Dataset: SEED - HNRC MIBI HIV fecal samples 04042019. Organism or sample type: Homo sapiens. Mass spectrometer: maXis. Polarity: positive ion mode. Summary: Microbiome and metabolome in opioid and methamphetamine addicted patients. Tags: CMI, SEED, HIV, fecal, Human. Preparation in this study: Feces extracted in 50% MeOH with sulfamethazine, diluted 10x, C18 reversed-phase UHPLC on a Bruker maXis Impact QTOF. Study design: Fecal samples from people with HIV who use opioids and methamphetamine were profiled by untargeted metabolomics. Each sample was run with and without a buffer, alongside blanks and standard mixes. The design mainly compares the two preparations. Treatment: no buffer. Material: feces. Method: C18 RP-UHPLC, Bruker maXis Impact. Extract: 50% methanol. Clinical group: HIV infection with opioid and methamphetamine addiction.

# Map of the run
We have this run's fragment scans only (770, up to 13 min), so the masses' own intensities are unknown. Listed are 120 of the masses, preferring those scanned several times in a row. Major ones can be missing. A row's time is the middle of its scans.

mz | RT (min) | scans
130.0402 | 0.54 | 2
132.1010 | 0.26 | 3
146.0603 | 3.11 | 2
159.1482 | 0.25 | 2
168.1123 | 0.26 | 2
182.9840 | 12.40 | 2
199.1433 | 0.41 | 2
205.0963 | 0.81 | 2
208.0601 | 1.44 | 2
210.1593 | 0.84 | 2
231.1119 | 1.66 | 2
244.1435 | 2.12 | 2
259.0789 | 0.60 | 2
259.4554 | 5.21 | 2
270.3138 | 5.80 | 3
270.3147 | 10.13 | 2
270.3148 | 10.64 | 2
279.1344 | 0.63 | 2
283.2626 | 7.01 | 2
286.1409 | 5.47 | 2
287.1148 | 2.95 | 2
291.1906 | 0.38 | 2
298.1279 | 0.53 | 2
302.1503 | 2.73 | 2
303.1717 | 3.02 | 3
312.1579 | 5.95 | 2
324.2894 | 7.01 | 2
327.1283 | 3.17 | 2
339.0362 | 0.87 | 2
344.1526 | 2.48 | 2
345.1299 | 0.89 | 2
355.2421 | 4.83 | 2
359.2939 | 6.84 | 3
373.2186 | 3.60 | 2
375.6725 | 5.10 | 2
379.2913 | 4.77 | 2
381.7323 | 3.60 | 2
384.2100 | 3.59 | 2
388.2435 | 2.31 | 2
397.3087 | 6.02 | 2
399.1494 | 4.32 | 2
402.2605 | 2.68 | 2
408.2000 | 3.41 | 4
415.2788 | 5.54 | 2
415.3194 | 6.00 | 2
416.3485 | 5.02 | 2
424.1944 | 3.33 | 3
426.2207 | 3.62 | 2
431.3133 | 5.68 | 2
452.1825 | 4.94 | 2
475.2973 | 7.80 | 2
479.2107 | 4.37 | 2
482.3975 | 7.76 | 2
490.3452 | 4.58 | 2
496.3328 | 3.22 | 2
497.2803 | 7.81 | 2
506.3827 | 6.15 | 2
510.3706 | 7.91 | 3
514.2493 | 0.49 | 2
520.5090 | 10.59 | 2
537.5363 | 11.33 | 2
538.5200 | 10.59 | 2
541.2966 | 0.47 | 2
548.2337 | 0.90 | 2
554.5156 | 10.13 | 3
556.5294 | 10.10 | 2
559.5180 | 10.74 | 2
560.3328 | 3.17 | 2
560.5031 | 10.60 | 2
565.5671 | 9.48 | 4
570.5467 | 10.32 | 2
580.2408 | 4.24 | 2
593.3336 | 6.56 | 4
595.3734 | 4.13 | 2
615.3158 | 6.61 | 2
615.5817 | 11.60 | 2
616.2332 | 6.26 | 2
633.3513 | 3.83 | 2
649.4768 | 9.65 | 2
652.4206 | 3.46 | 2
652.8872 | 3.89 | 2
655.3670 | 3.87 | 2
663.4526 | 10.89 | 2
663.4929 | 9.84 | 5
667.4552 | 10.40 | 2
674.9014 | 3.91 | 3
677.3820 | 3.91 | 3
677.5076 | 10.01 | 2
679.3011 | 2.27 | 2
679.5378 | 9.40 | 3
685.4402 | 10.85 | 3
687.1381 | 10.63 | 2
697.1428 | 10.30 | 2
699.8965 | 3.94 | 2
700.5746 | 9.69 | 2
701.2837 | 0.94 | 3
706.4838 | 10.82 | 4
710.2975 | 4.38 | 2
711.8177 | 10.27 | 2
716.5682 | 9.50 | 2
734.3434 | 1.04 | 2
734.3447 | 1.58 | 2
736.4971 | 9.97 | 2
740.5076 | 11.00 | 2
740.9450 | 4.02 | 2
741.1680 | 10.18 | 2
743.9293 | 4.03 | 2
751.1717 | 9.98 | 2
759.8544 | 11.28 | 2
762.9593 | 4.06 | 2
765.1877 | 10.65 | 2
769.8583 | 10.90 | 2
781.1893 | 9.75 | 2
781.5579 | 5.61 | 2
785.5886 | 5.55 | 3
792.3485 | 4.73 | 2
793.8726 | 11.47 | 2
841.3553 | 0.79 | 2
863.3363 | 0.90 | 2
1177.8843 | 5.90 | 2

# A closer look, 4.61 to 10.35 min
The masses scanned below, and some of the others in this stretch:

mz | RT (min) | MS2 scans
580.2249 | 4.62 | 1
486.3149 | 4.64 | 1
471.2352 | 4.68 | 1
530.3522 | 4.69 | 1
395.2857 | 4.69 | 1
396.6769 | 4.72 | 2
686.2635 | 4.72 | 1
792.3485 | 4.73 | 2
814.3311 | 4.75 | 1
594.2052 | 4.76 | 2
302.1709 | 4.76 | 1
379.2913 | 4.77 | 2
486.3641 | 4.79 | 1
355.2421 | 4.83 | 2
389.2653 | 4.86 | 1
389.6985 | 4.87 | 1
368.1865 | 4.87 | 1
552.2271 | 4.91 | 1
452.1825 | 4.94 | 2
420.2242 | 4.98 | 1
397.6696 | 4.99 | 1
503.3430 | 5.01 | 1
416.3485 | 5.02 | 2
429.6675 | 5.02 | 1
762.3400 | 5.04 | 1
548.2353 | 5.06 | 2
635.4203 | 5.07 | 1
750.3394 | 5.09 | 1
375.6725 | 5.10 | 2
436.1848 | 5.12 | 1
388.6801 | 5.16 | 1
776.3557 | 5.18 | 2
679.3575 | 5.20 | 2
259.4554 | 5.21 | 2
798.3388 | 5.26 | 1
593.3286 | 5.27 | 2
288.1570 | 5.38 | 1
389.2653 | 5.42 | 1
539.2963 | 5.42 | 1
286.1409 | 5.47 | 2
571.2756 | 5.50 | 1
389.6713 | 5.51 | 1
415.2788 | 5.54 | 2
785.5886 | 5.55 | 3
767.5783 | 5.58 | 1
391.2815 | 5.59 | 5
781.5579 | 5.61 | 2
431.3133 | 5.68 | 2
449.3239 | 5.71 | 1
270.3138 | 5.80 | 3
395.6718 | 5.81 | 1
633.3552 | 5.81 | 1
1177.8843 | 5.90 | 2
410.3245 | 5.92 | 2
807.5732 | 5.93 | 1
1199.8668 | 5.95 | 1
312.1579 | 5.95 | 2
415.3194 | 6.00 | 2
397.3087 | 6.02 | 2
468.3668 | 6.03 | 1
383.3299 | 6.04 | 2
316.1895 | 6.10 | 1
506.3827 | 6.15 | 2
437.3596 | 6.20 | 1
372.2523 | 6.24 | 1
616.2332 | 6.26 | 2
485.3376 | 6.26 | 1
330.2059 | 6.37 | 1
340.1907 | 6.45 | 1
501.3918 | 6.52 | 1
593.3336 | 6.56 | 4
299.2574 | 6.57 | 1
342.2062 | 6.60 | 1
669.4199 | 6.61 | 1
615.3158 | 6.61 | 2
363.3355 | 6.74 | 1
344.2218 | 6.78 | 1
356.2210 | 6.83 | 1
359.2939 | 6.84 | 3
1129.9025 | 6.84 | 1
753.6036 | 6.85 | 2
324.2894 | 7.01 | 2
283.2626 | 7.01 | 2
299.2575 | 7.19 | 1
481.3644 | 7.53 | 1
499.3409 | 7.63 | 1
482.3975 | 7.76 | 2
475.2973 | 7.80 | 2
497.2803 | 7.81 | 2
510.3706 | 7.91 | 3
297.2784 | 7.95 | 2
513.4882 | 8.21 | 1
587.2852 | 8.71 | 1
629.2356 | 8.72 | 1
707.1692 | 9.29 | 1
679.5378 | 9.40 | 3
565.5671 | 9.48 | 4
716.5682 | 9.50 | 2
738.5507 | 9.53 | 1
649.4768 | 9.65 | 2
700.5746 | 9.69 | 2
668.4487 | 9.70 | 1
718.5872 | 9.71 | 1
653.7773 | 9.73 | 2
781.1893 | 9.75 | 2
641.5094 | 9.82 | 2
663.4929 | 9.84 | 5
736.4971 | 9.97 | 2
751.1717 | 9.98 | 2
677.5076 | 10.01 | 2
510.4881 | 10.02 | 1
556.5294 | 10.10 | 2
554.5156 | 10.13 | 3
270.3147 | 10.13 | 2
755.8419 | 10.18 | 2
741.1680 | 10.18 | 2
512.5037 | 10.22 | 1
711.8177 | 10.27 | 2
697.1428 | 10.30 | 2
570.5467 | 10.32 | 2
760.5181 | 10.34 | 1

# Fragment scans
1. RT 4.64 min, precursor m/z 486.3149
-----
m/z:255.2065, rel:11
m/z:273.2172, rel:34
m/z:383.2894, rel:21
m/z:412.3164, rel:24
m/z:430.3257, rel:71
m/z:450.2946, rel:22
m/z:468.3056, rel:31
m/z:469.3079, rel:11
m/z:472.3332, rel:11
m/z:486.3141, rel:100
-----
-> Ion formula probably C29H44NO5+. This scan alone may not settle the call. Confidence 0.79.
Fragment ions: m/z 486.3141 C29H44NO5+ precursor; m/z 468.3056 C29H42NO4+ loss of H2O; m/z 450.2946 C29H40NO3+ loss of 2 H2O; m/z 430.3257 C27H44NO3+ loss of C2O2; m/z 412.3164 C27H42NO2+ loss of C2H2O3; m/z 383.2894 C26H39O2+; m/z 273.2172 C19H29O+; m/z 255.2065 C19H27+

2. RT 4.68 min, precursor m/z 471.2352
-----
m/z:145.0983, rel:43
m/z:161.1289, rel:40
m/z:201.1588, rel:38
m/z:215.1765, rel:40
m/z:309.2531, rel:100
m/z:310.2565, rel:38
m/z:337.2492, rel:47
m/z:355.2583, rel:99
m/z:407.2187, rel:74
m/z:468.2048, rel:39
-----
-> Ion formula probably C24H39O7S+. This scan alone may not settle the call.

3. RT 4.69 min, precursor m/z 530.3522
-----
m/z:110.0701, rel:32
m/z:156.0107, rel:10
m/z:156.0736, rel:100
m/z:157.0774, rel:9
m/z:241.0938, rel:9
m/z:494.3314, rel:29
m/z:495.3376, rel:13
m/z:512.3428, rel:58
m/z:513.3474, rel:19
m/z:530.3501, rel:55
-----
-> Ion formula C30H48N3O5+; adduct and structure open. Confidence 1.00. Likely class: Steroids and steroid derivatives.
Fragment ions: m/z 530.3501 C30H48N3O5+ precursor; m/z 512.3428 C30H46N3O4+ loss of H2O; m/z 494.3314 C30H44N3O3+ loss of 2 H2O; m/z 241.0938 C14H13N2O2+; m/z 110.0701 C5H8N3+

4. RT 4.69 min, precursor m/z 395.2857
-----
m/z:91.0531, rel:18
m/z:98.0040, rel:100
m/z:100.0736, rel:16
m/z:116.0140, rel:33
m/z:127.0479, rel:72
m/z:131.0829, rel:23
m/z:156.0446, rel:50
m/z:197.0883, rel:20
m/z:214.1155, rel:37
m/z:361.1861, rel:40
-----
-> Ion formula probably C22H39N2O4+. This scan alone may not settle the call.

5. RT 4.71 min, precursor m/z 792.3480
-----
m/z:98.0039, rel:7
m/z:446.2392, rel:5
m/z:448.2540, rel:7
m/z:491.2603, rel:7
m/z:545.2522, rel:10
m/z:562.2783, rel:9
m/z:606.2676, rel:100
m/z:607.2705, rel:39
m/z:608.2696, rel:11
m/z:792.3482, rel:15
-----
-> Tentatively CN(Cc1csc(C(C)(C)O)n1)C(=O)NC(CCN1CCOCC1)C(=O)NC(CCC(Cc1ccccc1)NC(=O)OCc1cncs1)Cc1ccccc1 (C40H53N7O6S2, [M+H]+). Confidence 0.60.
Candidates for C40H53N7O6S2 [M+H]+, with the chance of each: CN(Cc1csc(C(C)(C)O)n1)C(=O)NC(CCN1CCOCC1)C(=O)NC(CCC(Cc1ccccc1)NC(=O)OCc1cncs1)Cc1ccccc1 (60%); CC(CO)c1nc(CN(C)C(=O)NC(CCN2CCOCC2)C(=O)NC(CCC(Cc2ccccc2)NC(=O)OCc2cncs2)Cc2ccccc2)cs1 (in silico) (4%); not listed (36%)
Fragment ions: m/z 792.3482 C40H54N7O6S2+ precursor; m/z 98.0039 C4H4NS+

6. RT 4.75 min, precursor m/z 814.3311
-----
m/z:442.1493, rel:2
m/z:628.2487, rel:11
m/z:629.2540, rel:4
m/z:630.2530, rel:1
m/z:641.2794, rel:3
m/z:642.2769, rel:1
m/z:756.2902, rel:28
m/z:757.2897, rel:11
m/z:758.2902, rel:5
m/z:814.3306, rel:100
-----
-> Comes out with scan 5, and the two masses fit one molecule, C40H53N7O6S2, as [M+H]+ there and [M+Na]+ here. Tentatively CN(Cc1csc(C(C)(C)O)n1)C(=O)NC(CCN1CCOCC1)C(=O)NC(CCC(Cc1ccccc1)NC(=O)OCc1cncs1)Cc1ccccc1 (C40H53N7O6S2, [M+Na]+). Confidence 0.69.
Candidates for C40H53N7O6S2 [M+Na]+, with the chance of each: CN(Cc1csc(C(C)(C)O)n1)C(=O)NC(CCN1CCOCC1)C(=O)NC(CCC(Cc1ccccc1)NC(=O)OCc1cncs1)Cc1ccccc1 (69%); not listed (31%)

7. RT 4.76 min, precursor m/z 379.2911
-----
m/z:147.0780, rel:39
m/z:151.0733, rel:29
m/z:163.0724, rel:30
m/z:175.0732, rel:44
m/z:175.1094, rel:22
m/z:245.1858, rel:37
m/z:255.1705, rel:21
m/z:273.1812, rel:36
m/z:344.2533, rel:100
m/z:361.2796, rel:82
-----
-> Ion formula probably C22H39N2O3+. Confidence 0.54.
Fragment ions: m/z 361.2796 C22H37N2O2+ loss of H2O; m/z 344.2533 C22H34NO2+ loss of H2O + NH3; m/z 255.1705 C13H23N2O3+; m/z 175.1094 C12H15O+; m/z 175.0732 C11H11O2+; m/z 151.0733 C9H11O2+; m/z 147.0780 C10H11O+

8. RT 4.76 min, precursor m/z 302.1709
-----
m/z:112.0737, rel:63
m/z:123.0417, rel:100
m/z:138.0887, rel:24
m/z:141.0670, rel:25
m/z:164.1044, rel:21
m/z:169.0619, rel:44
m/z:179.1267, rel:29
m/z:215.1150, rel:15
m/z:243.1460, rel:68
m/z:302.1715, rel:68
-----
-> Ion formula probably C18H24NO3+. This scan alone may not settle the call. Confidence 0.70.
Candidates for C18H23NO3 [M+H]+, with the chance of each: O=C(C=CC=CCCc1ccc(O)c(O)c1)N1CCCCC1 (in silico) (12%); not listed (88%)
Fragment ions: m/z 302.1715 C18H24NO3+ precursor; m/z 169.0619 C12H9O+; m/z 164.1044 C10H14NO+; m/z 138.0887 C8H12NO+; m/z 123.0417 C7H7O2+; m/z 112.0737 C6H10NO+

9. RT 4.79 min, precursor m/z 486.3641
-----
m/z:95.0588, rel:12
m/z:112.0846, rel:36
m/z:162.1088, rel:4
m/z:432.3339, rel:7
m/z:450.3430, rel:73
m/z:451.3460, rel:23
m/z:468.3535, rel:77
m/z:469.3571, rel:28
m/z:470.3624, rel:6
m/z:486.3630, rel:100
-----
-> Ion C29H48N3O3+, likely [M+H]+ of C29H47N3O3; structure open. Confidence 0.96. Likely class: Steroids and steroid derivatives.
Candidates for C29H47N3O3 [M+H]+, with the chance of each: CC(CCC(=O)NCCc1cnc[nH]1)C1CCC2C3CC(O)C4CC(O)CCC4(C)C3CCC12C (in silico) (10%); not listed (90%)
Fragment ions: m/z 486.3630 C29H48N3O3+ precursor; m/z 468.3535 C29H46N3O2+ loss of H2O; m/z 450.3430 C29H44N3O+ loss of 2 H2O; m/z 432.3339 C29H42N3+ loss of 3 H2O; m/z 112.0846 C5H10N3+; m/z 95.0588 C5H7N2+

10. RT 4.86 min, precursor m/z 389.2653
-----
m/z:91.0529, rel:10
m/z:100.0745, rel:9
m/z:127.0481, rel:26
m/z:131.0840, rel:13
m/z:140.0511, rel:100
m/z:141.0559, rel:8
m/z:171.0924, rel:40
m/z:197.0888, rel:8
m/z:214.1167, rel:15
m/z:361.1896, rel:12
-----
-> Ion formula C24H37O4+; adduct and structure open. This scan alone may not settle the call. Much of the strong signal is not assigned to this ion.

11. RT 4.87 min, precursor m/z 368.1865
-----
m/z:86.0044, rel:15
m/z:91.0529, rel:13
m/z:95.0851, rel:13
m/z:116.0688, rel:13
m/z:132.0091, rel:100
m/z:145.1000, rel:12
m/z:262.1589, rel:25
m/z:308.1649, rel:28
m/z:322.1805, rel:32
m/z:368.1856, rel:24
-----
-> Ion C19H30NO4S+, likely [M+H]+ of C19H29NO4S; structure open. This scan alone may not settle the call. Confidence 0.83.
Fragment ions: m/z 368.1856 C19H30NO4S+ precursor; m/z 322.1805 C18H28NO2S+ loss of CH2O2; m/z 308.1649 C17H26NO2S+ loss of C2H4O2; m/z 145.1000 C11H13+; m/z 132.0091 C4H6NO2S+; m/z 116.0688 C5H10NO2+; m/z 95.0851 C7H11+; m/z 91.0529 C7H7+; m/z 86.0044 C3H4NS+

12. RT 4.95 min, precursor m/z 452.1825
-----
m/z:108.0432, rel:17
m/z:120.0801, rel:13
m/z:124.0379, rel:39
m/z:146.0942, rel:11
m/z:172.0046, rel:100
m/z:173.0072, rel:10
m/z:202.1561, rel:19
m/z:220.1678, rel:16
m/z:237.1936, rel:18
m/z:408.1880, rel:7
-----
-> Ion formula probably C21H30N3O6S+. Confidence 0.67. Likely class: Benzene and substituted derivatives.
Fragment ions: m/z 408.1880 C20H30N3O4S+ loss of CO2; m/z 237.1936 C14H25N2O+; m/z 220.1678 C14H22NO+; m/z 202.1561 C14H20N+; m/z 172.0046 C6H6NO3S+; m/z 146.0942 C10H12N+; m/z 124.0379 C6H6NO2+; m/z 120.0801 C8H10N+; m/z 108.0432 C6H6NO+

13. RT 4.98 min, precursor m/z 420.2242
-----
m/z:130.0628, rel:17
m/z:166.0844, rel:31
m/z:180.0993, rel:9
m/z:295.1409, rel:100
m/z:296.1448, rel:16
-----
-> Ion formula probably C25H30N3O3+. Confidence 0.61.
Fragment ions: m/z 295.1409 C18H19N2O2+; m/z 180.0993 C10H14NO2+; m/z 166.0844 C9H12NO2+; m/z 130.0628 C9H8N+

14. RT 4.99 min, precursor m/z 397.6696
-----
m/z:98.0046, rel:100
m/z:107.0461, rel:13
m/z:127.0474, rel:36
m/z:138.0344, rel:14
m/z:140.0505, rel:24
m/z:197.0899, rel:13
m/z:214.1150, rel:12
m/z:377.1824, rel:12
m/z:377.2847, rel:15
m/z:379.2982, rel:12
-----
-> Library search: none. Formula: undetermined.

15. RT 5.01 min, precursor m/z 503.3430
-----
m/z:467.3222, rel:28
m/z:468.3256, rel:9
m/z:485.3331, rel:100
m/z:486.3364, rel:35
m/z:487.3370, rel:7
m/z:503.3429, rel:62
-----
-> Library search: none. Formula: undetermined. Precursor loses H2O to 485.3331, 2 H2O to 467.3222.

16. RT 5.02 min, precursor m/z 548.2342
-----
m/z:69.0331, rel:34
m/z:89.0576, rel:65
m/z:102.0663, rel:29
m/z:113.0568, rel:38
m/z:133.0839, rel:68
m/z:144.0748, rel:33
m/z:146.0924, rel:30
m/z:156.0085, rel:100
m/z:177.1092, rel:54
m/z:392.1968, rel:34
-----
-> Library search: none. Formula: undetermined. By mass alone: 89.0576 C4H9O2+. Commonly read as 89.0576 (polyethylene glycol unit), though other structures fit.

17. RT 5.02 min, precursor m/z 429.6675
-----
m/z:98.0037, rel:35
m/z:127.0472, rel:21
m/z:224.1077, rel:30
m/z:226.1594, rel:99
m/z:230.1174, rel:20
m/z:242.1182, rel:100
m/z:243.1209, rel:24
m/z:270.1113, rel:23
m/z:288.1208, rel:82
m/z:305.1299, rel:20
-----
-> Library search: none. Formula: undetermined.

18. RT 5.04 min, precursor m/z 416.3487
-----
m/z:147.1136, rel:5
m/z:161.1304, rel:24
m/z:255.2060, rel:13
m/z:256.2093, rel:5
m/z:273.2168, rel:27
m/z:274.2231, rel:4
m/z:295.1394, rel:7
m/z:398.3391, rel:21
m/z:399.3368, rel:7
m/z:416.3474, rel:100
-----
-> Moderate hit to Tomatidine, CC1CCC2(NC1)OC1CC3C4CCC5CC(O)CCC5(C)C4CCC3(C)C1C2C; C27H45NO2 as [M+H]+. The formula is firmer than the structure.
Fragment ions: m/z 416.3474 C27H46NO2+ precursor; m/z 398.3391 C27H44NO+ loss of H2O; m/z 273.2168 C19H29O+; m/z 161.1304 C12H17+

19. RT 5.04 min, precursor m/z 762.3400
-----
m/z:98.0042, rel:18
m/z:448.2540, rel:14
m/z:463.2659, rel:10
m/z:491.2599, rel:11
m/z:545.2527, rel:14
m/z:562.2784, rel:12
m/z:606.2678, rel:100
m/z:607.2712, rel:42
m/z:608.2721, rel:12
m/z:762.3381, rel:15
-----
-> Ion C39H52N7O5S2+, likely [M+H]+ of C39H51N7O5S2; structure open. Confidence 0.99. Likely class: Carboxylic acids and derivatives.
Candidates for C39H51N7O5S2 [M+H]+, with the chance of each: CC(C)c1nc(CNC(=O)NC(CCN2CCOCC2)C(=O)NC(CCC(Cc2ccccc2)NC(=O)OCc2cncs2)Cc2ccccc2)cs1 (in silico) (12%); CCc1nc(CN(C)C(=O)NC(CCN2CCOCC2)C(=O)NC(CCC(Cc2ccccc2)NC(=O)OCc2cncs2)Cc2ccccc2)cs1 (in silico) (7%); not listed (81%)
Fragment ions: m/z 762.3381 C39H52N7O5S2+ precursor; m/z 98.0042 C4H4NS+

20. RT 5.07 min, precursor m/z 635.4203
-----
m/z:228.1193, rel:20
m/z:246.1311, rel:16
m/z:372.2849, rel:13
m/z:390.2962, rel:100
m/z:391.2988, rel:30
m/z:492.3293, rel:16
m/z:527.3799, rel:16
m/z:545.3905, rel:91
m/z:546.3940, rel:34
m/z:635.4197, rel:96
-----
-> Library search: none. Formula candidates: C35H59N2O8+ 0.27.

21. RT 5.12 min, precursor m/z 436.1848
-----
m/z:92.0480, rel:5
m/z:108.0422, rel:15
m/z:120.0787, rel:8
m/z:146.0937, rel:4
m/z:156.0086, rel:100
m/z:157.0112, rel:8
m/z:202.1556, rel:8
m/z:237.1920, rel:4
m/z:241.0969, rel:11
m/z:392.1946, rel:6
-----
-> Tentatively CC(C)CN(CC(O)C(Cc1ccccc1)NC(=O)O)S(=O)(=O)c1ccc(N)cc1 (C21H29N3O5S, [M+H]+). Confidence 0.66. Likely class: Benzene and substituted derivatives. This scan alone may not settle the call.
Candidates for C21H29N3O5S [M+H]+, with the chance of each: CC(C)CN(CC(O)C(Cc1ccccc1)NC(=O)O)S(=O)(=O)c1ccc(N)cc1 (66%); not listed (34%)
Fragment ions: m/z 392.1946 C20H30N3O3S+ loss of CO2; m/z 237.1920 C14H25N2O+; m/z 146.0937 C10H12N+; m/z 120.0787 C8H10N+; m/z 108.0422 C6H6NO+; m/z 92.0480 C6H6N+

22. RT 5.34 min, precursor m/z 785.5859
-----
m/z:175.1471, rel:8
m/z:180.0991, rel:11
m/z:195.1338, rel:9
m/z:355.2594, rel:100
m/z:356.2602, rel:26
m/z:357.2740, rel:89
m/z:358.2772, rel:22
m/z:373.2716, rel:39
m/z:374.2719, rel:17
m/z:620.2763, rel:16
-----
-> Ion formula C48H81O8+; adduct and structure open. Confidence 1.00.
Fragment ions: m/z 373.2716 C24H37O3+; m/z 357.2740 C24H37O2+; m/z 355.2594 C24H35O2+; m/z 175.1471 C13H19+

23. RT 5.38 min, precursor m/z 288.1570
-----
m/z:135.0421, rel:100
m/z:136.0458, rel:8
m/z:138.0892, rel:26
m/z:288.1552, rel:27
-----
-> Level 2: Piperanine | C17H21NO3 | [M+H]+ | O=C(C=CCCc1ccc2c(c1)OCO2)N1CCCCC1.
Fragment ions: m/z 288.1552 C17H22NO3+ precursor; m/z 138.0892 C8H12NO+; m/z 135.0421 C8H7O2+ methylenedioxybenzyl or methoxybenzoyl

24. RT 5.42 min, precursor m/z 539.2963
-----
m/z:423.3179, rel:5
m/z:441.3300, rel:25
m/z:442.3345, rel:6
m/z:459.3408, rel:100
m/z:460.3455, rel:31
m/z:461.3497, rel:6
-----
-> Ion C27H48NaO7S+, likely [M+Na]+ of C27H48O7S; structure open. Confidence 0.85.
Fragment ions: m/z 459.3408 C27H48NaO4+ loss of SO3; m/z 441.3300 C27H46NaO3+ loss of H2O4S

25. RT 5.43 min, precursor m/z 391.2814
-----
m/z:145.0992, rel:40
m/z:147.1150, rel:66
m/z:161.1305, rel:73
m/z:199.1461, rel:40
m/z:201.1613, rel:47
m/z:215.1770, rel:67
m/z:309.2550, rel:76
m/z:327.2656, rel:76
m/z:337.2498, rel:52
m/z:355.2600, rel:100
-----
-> [M+H]+ of 12-Ketolithocholic acid (C24H38O4); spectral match. CC(CCC(=O)O)C1CCC2C3CCC4CC(O)CCC4(C)C3CC(=O)C12C.
Fragment ions: m/z 355.2600 C24H35O2+ loss of 2 H2O; m/z 337.2498 C24H33O+ loss of 3 H2O; m/z 327.2656 C23H35O+ loss of CH2O2 + H2O; m/z 309.2550 C23H33+; m/z 215.1770 C16H23+; m/z 201.1613 C15H21+; m/z 199.1461 C15H19+; m/z 161.1305 C12H17+; m/z 147.1150 C11H15+; m/z 145.0992 C11H13+

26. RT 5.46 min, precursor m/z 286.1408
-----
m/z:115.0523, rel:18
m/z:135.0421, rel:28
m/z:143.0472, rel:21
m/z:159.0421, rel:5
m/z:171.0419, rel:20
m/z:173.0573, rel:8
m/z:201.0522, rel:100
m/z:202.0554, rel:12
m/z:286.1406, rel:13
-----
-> Ion formula C17H20NO3+; adduct and structure open. Confidence 1.00. Likely class: Benzodioxoles.
Fragment ions: m/z 286.1406 C17H20NO3+ precursor; m/z 201.0522 C12H9O3+ loss of C5H11N; m/z 173.0573 C11H9O2+; m/z 171.0419 C11H7O2+; m/z 159.0421 C10H7O2+; m/z 143.0472 C10H7O+; m/z 135.0421 C8H7O2+; m/z 115.0523 C9H7+

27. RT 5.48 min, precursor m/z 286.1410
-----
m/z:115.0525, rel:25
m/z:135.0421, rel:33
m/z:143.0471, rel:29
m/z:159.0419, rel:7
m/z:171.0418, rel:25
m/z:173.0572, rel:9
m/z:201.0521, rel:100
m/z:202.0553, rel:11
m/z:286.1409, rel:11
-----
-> Neutral formula C17H19NO3 ([M+H]+); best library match Piperine, SMILES O=C(C=CC=Cc1ccc2c(c1)OCO2)N1CCCCC1.
Fragment ions: m/z 286.1409 C17H20NO3+ precursor; m/z 201.0521 C12H9O3+ loss of C5H11N; m/z 173.0572 C11H9O2+; m/z 171.0418 C11H7O2+; m/z 159.0419 C10H7O2+; m/z 143.0471 C10H7O+; m/z 135.0421 C8H7O2+; m/z 115.0525 C9H7+

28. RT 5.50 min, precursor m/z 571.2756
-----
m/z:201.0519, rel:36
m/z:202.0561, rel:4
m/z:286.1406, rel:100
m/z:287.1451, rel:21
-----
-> Appears at about the same time as scan 27, and together they fit one molecule, C17H19NO3, as [M+H]+ there and [2M+H]+ here. The ion is then C34H39N2O6+.
Fragment ions: m/z 286.1406 C17H20NO3+; m/z 201.0519 C12H9O3+

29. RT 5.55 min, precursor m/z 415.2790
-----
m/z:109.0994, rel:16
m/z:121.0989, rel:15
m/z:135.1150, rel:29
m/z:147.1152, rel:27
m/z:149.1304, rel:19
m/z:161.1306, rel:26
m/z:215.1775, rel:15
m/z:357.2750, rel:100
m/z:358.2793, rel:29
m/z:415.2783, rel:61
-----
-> Level 2: ChenoDeoxyCholic acid | C24H40O4 | [M+Na]+ | CC(CCC(=O)O)C1CCC2C3C(O)CC4CC(O)CCC4(C)C3CCC12C The spectrum does not separate it from Deoxycholic acid (CC(CCC(=O)O)C1CCC2C3CCC4CC(O)CCC4(C)C3CC(O)C12C).
Fragment ions: m/z 415.2783 C24H40NaO4+ precursor; m/z 147.1152 C11H15+

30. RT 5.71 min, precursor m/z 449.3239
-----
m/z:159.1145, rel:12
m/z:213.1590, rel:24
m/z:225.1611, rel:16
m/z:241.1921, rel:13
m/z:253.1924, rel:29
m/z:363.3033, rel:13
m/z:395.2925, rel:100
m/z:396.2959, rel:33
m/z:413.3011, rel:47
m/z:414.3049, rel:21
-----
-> Level 3: related to the [M+H]+ ion of Latimerol, CC(CCCC(CO)CO)C1CCC2C3C(O)CC4CC(O)CCC4(C)C3CC(O)C12C, with -H4 (-4.0313 Da). So [M+H]+ of C27H44O5. The formula is firmer than the structure.
Fragment ions: m/z 413.3011 C27H41O3+ loss of 2 H2O; m/z 395.2925 C27H39O2+ loss of 3 H2O; m/z 241.1921 C18H25+; m/z 159.1145 C12H15+

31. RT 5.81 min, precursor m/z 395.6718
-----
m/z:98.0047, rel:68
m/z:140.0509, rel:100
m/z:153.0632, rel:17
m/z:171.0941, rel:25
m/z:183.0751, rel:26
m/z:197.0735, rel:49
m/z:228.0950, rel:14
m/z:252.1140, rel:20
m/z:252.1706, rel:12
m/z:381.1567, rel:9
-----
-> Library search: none. Formula: undetermined.

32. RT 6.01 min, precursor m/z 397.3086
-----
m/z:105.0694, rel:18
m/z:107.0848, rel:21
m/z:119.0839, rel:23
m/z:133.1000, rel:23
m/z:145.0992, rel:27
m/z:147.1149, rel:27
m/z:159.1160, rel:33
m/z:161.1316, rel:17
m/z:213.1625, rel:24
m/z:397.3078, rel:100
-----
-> Ion formula C27H41O2+; adduct and structure open. Confidence 0.99. Likely class: Steroids and steroid derivatives.
Fragment ions: m/z 397.3078 C27H41O2+ precursor; m/z 213.1625 C16H21+; m/z 161.1316 C12H17+; m/z 159.1160 C12H15+; m/z 147.1149 C11H15+; m/z 145.0992 C11H13+; m/z 133.1000 C10H13+; m/z 119.0839 C9H11+; m/z 107.0848 C8H11+; m/z 105.0694 C8H9+

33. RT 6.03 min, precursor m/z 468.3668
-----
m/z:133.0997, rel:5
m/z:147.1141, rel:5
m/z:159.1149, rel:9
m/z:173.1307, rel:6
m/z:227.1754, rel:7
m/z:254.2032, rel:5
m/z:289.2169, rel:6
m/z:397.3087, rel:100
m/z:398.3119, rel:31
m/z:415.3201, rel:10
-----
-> Level 3: C27H46O5 | [M+NH4]+ | trihydroxycholestanoic acid or isomer | CC(CCCC(C)C1CCC2C3C(O)CC4CC(O)CCC4(C)C3CC(O)C12C)C(=O)O.
Fragment ions: m/z 415.3201 C27H43O3+ loss of 2 H2O + NH3; m/z 397.3087 C27H41O2+; m/z 227.1754 C17H23+; m/z 173.1307 C13H17+; m/z 159.1149 C12H15+; m/z 147.1141 C11H15+; m/z 133.0997 C10H13+

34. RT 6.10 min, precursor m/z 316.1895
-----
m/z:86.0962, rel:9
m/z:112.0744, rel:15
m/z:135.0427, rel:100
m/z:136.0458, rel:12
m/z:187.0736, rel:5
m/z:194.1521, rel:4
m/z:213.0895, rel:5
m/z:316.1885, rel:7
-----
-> [M+H]+ of C19H25NO3. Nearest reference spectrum piperettine, O=C(CCCCC=Cc1ccc2c(c1)OCO2)N1CCCCC1; the fit is partial, so an isomer is as likely.
Fragment ions: m/z 316.1885 C19H26NO3+ precursor; m/z 194.1521 C12H20NO+; m/z 187.0736 C12H11O2+; m/z 135.0427 C8H7O2+; m/z 112.0744 C6H10NO+

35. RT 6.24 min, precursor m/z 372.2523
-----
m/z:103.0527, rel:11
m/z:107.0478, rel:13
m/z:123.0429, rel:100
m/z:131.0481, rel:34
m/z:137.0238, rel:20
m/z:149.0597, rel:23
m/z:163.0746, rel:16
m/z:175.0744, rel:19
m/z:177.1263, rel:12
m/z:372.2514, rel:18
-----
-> Ion formula C23H34NO3+; adduct and structure open. Confidence 0.99.
Fragment ions: m/z 372.2514 C23H34NO3+ precursor; m/z 177.1263 C12H17O+; m/z 175.0744 C11H11O2+; m/z 163.0746 C10H11O2+; m/z 149.0597 C9H9O2+; m/z 137.0238 C7H5O3+; m/z 131.0481 C9H7O+; m/z 123.0429 C7H7O2+; m/z 107.0478 C7H7O+; m/z 103.0527 C8H7+

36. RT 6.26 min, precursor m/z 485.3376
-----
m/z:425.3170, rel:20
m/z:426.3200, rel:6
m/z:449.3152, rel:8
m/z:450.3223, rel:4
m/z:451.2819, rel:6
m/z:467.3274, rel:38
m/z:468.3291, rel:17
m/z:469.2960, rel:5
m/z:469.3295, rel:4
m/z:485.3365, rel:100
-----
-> Ion C29H45N2O4+, likely [M+H]+ of C29H44N2O4; structure open. Confidence 0.89. Likely class: Steroids and steroid derivatives.
Candidates for C29H44N2O4 [M+H]+, with the chance of each: CC(CCC(=O)Nc1ncccc1O)C1CCC2C3CCC4CC(O)CCC4(C)C3CC(O)C12C (in silico) (7%); CC(CCC(=O)Nc1ncccc1O)C1CCC2C3C(O)CC4CC(O)CCC4(C)C3CCC12C (in silico) (5%); CC(CCC(=O)Nc1ncccc1O)C1CCC2C3CC(O)C4CC(O)CCC4(C)C3CCC12C (in silico) (3%); not listed (85%)
Fragment ions: m/z 485.3365 C29H45N2O4+ precursor; m/z 467.3274 C29H43N2O3+ loss of H2O; m/z 449.3152 C29H41N2O2+ loss of 2 H2O; m/z 425.3170 C27H41N2O2+ loss of C2H4O2

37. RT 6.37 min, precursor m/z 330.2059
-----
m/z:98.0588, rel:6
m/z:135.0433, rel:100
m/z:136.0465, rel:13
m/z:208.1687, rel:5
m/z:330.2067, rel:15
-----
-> Ion formula C20H28NO3+; adduct and structure open. Confidence 1.00.
Fragment ions: m/z 330.2067 C20H28NO3+ precursor; m/z 208.1687 C13H22NO+; m/z 135.0433 C8H7O2+; m/z 98.0588 C5H8NO+

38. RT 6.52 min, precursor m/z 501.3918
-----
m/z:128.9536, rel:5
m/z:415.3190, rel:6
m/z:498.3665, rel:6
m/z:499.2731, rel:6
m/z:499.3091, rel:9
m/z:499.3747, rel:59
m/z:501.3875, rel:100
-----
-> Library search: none. Formula candidates: C32H53O4+ 0.12.

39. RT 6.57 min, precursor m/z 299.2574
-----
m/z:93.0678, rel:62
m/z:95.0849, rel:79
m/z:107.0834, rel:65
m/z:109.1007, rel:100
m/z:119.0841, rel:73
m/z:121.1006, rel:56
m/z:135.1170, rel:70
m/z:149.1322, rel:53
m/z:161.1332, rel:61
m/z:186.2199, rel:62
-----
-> Ion formula probably C18H35O3+. Confidence 0.80.
Fragment ions: m/z 149.1322 C11H17+; m/z 135.1170 C10H15+; m/z 121.1006 C9H13+; m/z 119.0841 C9H11+; m/z 109.1007 C8H13+; m/z 107.0834 C8H11+; m/z 95.0849 C7H11+; m/z 93.0678 C7H9+

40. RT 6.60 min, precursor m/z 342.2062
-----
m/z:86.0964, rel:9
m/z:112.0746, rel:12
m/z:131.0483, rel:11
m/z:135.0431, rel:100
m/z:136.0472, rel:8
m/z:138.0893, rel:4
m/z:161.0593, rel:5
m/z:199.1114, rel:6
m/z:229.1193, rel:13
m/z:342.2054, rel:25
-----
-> Neutral formula C21H27NO3 ([M+H]+); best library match Pipernonaline, SMILES O=C(C=CCCCCC=Cc1ccc2c(c1)OCO2)N1CCCCC1. Isomers are not excluded.
Fragment ions: m/z 342.2054 C21H28NO3+ precursor; m/z 229.1193 C15H17O2+; m/z 199.1114 C14H15O+; m/z 161.0593 C10H9O2+; m/z 138.0893 C8H12NO+; m/z 135.0431 C8H7O2+; m/z 131.0483 C9H7O+; m/z 112.0746 C6H10NO+; m/z 86.0964 C5H12N+

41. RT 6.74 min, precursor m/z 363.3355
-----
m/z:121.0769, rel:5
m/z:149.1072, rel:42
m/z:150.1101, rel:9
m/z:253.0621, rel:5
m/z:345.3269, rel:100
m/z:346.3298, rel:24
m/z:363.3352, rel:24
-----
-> Ion C23H43N2O+, likely [M+H]+ of C23H42N2O; structure open. Confidence 0.93.
Fragment ions: m/z 363.3352 C23H43N2O+ precursor; m/z 345.3269 C23H41N2+ loss of H2O; m/z 149.1072 C9H13N2+; m/z 121.0769 C7H9N2+

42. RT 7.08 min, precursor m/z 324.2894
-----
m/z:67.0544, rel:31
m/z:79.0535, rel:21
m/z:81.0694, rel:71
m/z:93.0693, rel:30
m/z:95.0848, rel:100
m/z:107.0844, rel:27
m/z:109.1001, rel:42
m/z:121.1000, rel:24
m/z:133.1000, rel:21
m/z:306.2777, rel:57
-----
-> Ion formula C20H38NO2+; adduct and structure open. Confidence 1.00.
Fragment ions: m/z 306.2777 C20H36NO+ loss of H2O; m/z 133.1000 C10H13+; m/z 121.1000 C9H13+; m/z 109.1001 C8H13+; m/z 107.0844 C8H11+; m/z 95.0848 C7H11+; m/z 93.0693 C7H9+; m/z 81.0694 C6H9+; m/z 79.0535 C6H7+; m/z 67.0544 C5H7+

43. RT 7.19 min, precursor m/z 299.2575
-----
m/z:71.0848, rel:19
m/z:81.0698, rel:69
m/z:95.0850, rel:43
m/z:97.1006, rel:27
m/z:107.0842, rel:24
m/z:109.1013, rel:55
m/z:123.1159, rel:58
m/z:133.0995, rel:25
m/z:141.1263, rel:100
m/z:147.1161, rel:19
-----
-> Ion formula C18H35O3+; adduct and structure open. Confidence 1.00.
Fragment ions: m/z 147.1161 C11H15+; m/z 141.1263 C9H17O+; m/z 133.0995 C10H13+; m/z 123.1159 C9H15+; m/z 109.1013 C8H13+; m/z 107.0842 C8H11+; m/z 97.1006 C7H13+; m/z 95.0850 C7H11+; m/z 81.0698 C6H9+; m/z 71.0848 C5H11+

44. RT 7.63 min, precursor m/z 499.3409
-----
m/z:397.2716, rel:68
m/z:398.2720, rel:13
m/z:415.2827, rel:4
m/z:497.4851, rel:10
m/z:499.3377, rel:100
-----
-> Ion formula probably C31H47O5+. Confidence 0.64.
Fragment ions: m/z 499.3377 C31H47O5+ precursor; m/z 415.2827 C26H39O4+ loss of C5H8O; m/z 397.2716 C26H37O3+

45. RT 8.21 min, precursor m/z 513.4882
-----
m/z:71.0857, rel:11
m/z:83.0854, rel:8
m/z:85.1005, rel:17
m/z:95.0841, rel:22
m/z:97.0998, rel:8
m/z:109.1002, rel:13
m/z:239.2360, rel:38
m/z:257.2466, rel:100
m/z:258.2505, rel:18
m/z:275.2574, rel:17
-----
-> Ion formula C32H65O4+; adduct and structure open. Confidence 1.00.
Fragment ions: m/z 275.2574 C16H35O3+; m/z 257.2466 C16H33O2+; m/z 239.2360 C16H31O+; m/z 109.1002 C8H13+; m/z 97.0998 C7H13+; m/z 95.0841 C7H11+; m/z 85.1005 C6H13+; m/z 83.0854 C6H11+; m/z 71.0857 C5H11+

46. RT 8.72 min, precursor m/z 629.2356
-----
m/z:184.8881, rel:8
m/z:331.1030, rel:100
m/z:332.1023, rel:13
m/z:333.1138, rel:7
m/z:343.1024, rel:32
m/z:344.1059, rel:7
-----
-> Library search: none. Formula candidates: C36H37O10+ 0.31.

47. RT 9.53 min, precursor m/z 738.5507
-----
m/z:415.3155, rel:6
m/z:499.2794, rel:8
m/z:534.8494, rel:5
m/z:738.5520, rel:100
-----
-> [M+Na]+ of HexCer 34:1;O3, C40H77NO9. Another ion of the same compound would help confirm this. Confidence 0.92.
Fragment ions: m/z 738.5520 C40H77NNaO9+ precursor; m/z 499.2794 C24H44NaO9+; m/z 415.3155 C25H44NaO3+

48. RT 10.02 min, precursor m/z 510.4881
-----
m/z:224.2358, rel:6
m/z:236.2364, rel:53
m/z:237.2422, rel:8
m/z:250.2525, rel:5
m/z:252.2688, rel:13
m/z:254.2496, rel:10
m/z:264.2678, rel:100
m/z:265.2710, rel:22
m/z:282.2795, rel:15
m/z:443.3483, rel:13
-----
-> Cer 32:1;O2, C32H63NO3, [M+H]+; ceramide by its class-specific fragments. Only the total of carbons and double bonds is known.
Fragment ions: m/z 282.2795 C18H36NO+; m/z 264.2678 C18H34N+; m/z 252.2688 C17H34N+; m/z 250.2525 C17H32N+; m/z 236.2364 C16H30N+; m/z 224.2358 C15H30N+

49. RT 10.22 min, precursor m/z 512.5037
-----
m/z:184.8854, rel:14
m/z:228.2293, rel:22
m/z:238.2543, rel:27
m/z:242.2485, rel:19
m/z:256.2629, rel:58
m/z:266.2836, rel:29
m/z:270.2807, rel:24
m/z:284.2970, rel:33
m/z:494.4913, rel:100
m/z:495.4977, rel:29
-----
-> Tentatively the lipid Cer 32:0;O2 (C32H65NO3, [M+H]+). Confidence 0.61.
Fragment ions: m/z 494.4913 C32H64NO2+ loss of H2O; m/z 266.2836 C18H36N+; m/z 256.2629 C16H34NO+; m/z 242.2485 C15H32NO+; m/z 228.2293 C14H30NO+

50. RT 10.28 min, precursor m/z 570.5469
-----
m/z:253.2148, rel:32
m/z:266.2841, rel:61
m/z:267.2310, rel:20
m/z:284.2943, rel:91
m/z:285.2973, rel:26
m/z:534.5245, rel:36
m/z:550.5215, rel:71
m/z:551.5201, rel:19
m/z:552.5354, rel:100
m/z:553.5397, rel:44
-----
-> Ion C35H72NO4+, likely [M+H]+ of C35H71NO4; structure open. Confidence 0.96.
Fragment ions: m/z 552.5354 C35H70NO3+ loss of H2O; m/z 534.5245 C35H68NO2+ loss of 2 H2O; m/z 284.2943 C18H38NO+; m/z 267.2310 C17H31O2+; m/z 266.2841 C18H36N+; m/z 253.2148 C16H29O2+

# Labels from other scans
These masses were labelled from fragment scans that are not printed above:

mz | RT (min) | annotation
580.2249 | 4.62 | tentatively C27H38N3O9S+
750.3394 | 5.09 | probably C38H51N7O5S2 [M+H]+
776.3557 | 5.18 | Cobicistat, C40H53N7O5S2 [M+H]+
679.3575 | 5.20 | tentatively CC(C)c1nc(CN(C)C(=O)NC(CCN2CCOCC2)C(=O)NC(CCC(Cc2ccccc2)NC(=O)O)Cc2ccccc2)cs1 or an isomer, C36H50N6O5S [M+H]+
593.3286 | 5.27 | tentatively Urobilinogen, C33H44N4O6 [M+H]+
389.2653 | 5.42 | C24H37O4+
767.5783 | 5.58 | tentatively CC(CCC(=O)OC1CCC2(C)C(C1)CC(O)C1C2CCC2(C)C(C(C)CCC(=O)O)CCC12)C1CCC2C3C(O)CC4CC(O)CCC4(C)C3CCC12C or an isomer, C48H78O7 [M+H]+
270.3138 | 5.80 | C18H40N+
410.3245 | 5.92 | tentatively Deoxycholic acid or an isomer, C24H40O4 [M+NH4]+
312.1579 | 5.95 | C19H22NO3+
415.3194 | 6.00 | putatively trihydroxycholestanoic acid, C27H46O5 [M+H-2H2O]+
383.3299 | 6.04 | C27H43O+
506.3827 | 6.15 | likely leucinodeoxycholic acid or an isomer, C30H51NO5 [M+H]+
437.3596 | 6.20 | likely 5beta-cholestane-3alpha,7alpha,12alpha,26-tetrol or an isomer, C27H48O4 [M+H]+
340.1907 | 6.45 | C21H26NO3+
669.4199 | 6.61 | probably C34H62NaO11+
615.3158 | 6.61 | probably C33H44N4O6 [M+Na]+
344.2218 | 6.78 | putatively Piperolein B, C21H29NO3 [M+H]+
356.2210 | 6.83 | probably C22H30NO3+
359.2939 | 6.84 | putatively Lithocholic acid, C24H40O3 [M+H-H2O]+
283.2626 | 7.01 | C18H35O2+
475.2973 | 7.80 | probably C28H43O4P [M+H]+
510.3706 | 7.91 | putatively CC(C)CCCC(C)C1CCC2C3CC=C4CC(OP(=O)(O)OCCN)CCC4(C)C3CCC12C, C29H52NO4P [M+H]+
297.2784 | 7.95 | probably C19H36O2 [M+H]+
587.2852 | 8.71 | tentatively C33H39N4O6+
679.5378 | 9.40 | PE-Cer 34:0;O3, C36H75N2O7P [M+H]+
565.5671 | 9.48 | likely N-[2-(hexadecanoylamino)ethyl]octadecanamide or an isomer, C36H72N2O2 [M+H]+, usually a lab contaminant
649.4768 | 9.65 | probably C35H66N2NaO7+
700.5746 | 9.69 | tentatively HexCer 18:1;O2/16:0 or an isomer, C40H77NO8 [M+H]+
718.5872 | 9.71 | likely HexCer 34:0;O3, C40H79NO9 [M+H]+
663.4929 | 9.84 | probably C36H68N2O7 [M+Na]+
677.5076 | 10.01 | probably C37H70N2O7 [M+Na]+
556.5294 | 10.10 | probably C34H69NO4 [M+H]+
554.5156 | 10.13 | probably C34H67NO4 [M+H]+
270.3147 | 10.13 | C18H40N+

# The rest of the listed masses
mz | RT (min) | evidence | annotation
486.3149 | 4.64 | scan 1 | tentatively C29H44NO5+
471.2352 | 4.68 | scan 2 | tentatively C24H39O7S+
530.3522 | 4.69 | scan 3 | C30H48N3O5+
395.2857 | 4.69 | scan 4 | tentatively C22H39N2O4+
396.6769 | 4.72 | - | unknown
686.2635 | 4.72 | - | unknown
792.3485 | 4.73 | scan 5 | tentatively CN(Cc1csc(C(C)(C)O)n1)C(=O)NC(CCN1CCOCC1)C(=O)NC(CCC(Cc1ccccc1)NC(=O)OCc1cncs1)Cc1ccccc1, C40H53N7O6S2 [M+H]+
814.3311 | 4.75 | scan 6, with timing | probably [M+Na]+ of the molecule that gives 792.3485 (C40H53N7O6S2)
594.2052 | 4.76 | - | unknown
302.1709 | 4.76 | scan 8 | tentatively C18H24NO3+
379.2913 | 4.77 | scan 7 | tentatively C22H39N2O3+
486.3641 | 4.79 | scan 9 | probably C29H47N3O3 [M+H]+
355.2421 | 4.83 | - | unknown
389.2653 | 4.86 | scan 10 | probably C24H37O4+ (the spectrum may be mixed)
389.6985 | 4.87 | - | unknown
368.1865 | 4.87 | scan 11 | probably C19H29NO4S [M+H]+
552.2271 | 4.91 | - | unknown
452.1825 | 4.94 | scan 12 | tentatively C21H30N3O6S+
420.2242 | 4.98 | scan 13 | tentatively C25H30N3O3+
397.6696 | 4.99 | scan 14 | unknown
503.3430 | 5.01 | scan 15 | unknown
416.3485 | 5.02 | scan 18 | tentatively Tomatidine or an isomer, C27H45NO2 [M+H]+
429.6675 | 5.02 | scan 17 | unknown
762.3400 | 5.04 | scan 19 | probably C39H51N7O5S2 [M+H]+
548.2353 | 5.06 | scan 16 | unknown
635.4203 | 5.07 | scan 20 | unknown
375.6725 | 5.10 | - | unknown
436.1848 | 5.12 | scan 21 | tentatively CC(C)CN(CC(O)C(Cc1ccccc1)NC(=O)O)S(=O)(=O)c1ccc(N)cc1, C21H29N3O5S [M+H]+
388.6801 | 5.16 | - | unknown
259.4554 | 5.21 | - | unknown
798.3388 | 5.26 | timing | probably [M+Na]+ of the molecule that gives 776.3557 (Cobicistat)
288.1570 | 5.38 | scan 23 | putatively Piperanine, C17H21NO3 [M+H]+
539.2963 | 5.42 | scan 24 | probably C27H48O7S [M+Na]+
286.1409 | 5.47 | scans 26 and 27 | putatively Piperine, C17H19NO3 [M+H]+
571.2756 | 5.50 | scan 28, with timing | probably [2M+H]+ of the molecule that gives 286.1409 (putatively Piperine)
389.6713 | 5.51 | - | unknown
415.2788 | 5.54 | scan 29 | putatively ChenoDeoxyCholic acid or an isomer, C24H40O4 [M+Na]+
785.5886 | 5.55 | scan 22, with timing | probably [2M+H]+ of the molecule that gives 415.2788 (putatively ChenoDeoxyCholic acid or an isomer)
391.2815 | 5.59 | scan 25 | putatively 12-Ketolithocholic acid, C24H38O4 [M+H]+
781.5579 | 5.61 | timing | probably [2M+H]+ of the molecule that gives 391.2815 (putatively 12-Ketolithocholic acid)
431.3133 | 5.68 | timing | probably [M+H-H2O]+ of the molecule that gives 449.3239 (C27H44O5)
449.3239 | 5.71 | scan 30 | probably C27H44O5 [M+H]+
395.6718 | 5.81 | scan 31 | unknown
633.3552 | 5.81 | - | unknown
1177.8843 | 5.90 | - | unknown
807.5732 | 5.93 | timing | probably [2M+Na]+ of the molecule that gives 410.3245 (tentatively Deoxycholic acid or an isomer)
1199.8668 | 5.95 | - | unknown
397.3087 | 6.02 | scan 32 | C27H41O2+
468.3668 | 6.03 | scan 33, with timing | probably [M+NH4]+ of the molecule that gives 415.3194 (putatively trihydroxycholestanoic acid)
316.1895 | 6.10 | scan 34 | tentatively piperettine or an isomer, C19H25NO3 [M+H]+
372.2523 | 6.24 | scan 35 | C23H34NO3+
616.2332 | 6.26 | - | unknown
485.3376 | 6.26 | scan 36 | probably C29H44N2O4 [M+H]+
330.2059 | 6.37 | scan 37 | C20H28NO3+
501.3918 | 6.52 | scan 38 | unknown
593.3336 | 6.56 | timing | probably [M+H]+ of the molecule that gives 615.3158 (C33H44N4O6)
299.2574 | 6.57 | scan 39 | tentatively C18H35O3+
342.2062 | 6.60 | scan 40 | putatively Pipernonaline, C21H27NO3 [M+H]+
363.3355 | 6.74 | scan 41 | probably C23H42N2O [M+H]+
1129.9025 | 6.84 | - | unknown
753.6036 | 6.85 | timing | probably [2M+H]+ of the molecule that gives 359.2939 (putatively Lithocholic acid)
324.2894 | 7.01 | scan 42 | C20H38NO2+
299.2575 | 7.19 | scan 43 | C18H35O3+
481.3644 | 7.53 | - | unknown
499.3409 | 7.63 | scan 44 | tentatively C31H47O5+
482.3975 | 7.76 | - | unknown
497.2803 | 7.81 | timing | probably [M+Na]+ of the molecule that gives 475.2973 (C28H43O4P)
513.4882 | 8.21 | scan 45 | C32H65O4+
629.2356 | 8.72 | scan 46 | unknown
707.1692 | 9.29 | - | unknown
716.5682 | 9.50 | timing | probably [M+H]+ of the molecule that gives 738.5507 (likely HexCer 34:1;O3)
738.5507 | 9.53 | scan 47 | likely HexCer 34:1;O3, C40H77NO9 [M+Na]+
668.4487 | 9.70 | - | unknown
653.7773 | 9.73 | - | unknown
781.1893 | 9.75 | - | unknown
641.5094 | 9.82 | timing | probably [M+H]+ of the molecule that gives 663.4929 (C36H68N2O7)
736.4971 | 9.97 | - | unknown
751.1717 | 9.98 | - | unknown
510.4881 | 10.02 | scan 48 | Cer 32:1;O2, C32H63NO3 [M+H]+
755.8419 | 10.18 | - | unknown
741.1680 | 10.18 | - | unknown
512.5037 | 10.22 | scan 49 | tentatively Cer 32:0;O2, C32H65NO3 [M+H]+
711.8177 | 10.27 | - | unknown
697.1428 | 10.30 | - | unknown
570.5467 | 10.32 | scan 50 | probably C35H71NO4 [M+H]+
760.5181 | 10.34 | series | likely a PEG-type polymer or detergent, in a series 44.026 Da apart in neutral mass

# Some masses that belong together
- At 4.73 min, 2 masses probably come from one molecule, tentatively CN(Cc1csc(C(C)(C)O)n1)C(=O)NC(CCN1CCOCC1)C(=O)NC(CCC(Cc1ccccc1)NC(=O)OCc1cncs1)Cc1ccccc1 (C40H53N7O6S2): 792.3485 [M+H]+ and 814.3311 [M+Na]+.
- At 5.18 min, 2 masses probably come from one molecule, Cobicistat (C40H53N7O5S2): 776.3557 [M+H]+ and 798.3388 [M+Na]+.
- At 5.47 min, 2 masses probably come from one molecule, putatively Piperine (C17H19NO3): 286.1409 [M+H]+ and 571.2756 [2M+H]+.
- At 5.54 min, 2 masses probably come from one molecule, putatively ChenoDeoxyCholic acid or an isomer (C24H40O4): 415.2788 [M+Na]+ and 785.5886 [2M+H]+.
- At 5.59 min, 2 masses probably come from one molecule, putatively 12-Ketolithocholic acid (C24H38O4): 391.2815 [M+H]+ and 781.5579 [2M+H]+.
- At 5.71 min, 2 masses probably come from one molecule, C27H44O5: 449.3239 [M+H]+ and 431.3133 [M+H-H2O]+.
- At 5.92 min, 2 masses probably come from one molecule, tentatively Deoxycholic acid or an isomer (C24H40O4): 410.3245 [M+NH4]+ and 807.5732 [2M+Na]+.
- At 6.00 min, 2 masses probably come from one molecule, putatively trihydroxycholestanoic acid (C27H46O5): 415.3194 [M+H-2H2O]+ and 468.3668 [M+NH4]+.
- At 6.61 min, 2 masses probably come from one molecule, C33H44N4O6: 615.3158 [M+Na]+ and 593.3336 [M+H]+.
- At 6.84 min, 2 masses probably come from one molecule, putatively Lithocholic acid (C24H40O3): 359.2939 [M+H-H2O]+ and 753.6036 [2M+H]+.
- At 7.80 min, 2 masses probably come from one molecule, C28H43O4P: 475.2973 [M+H]+ and 497.2803 [M+Na]+.
- At 9.53 min, 2 masses probably come from one molecule, likely HexCer 34:1;O3 (C40H77NO9): 738.5507 [M+Na]+ and 716.5682 [M+H]+.
- At 9.84 min, 2 masses probably come from one molecule, C36H68N2O7: 663.4929 [M+Na]+ and 641.5094 [M+H]+.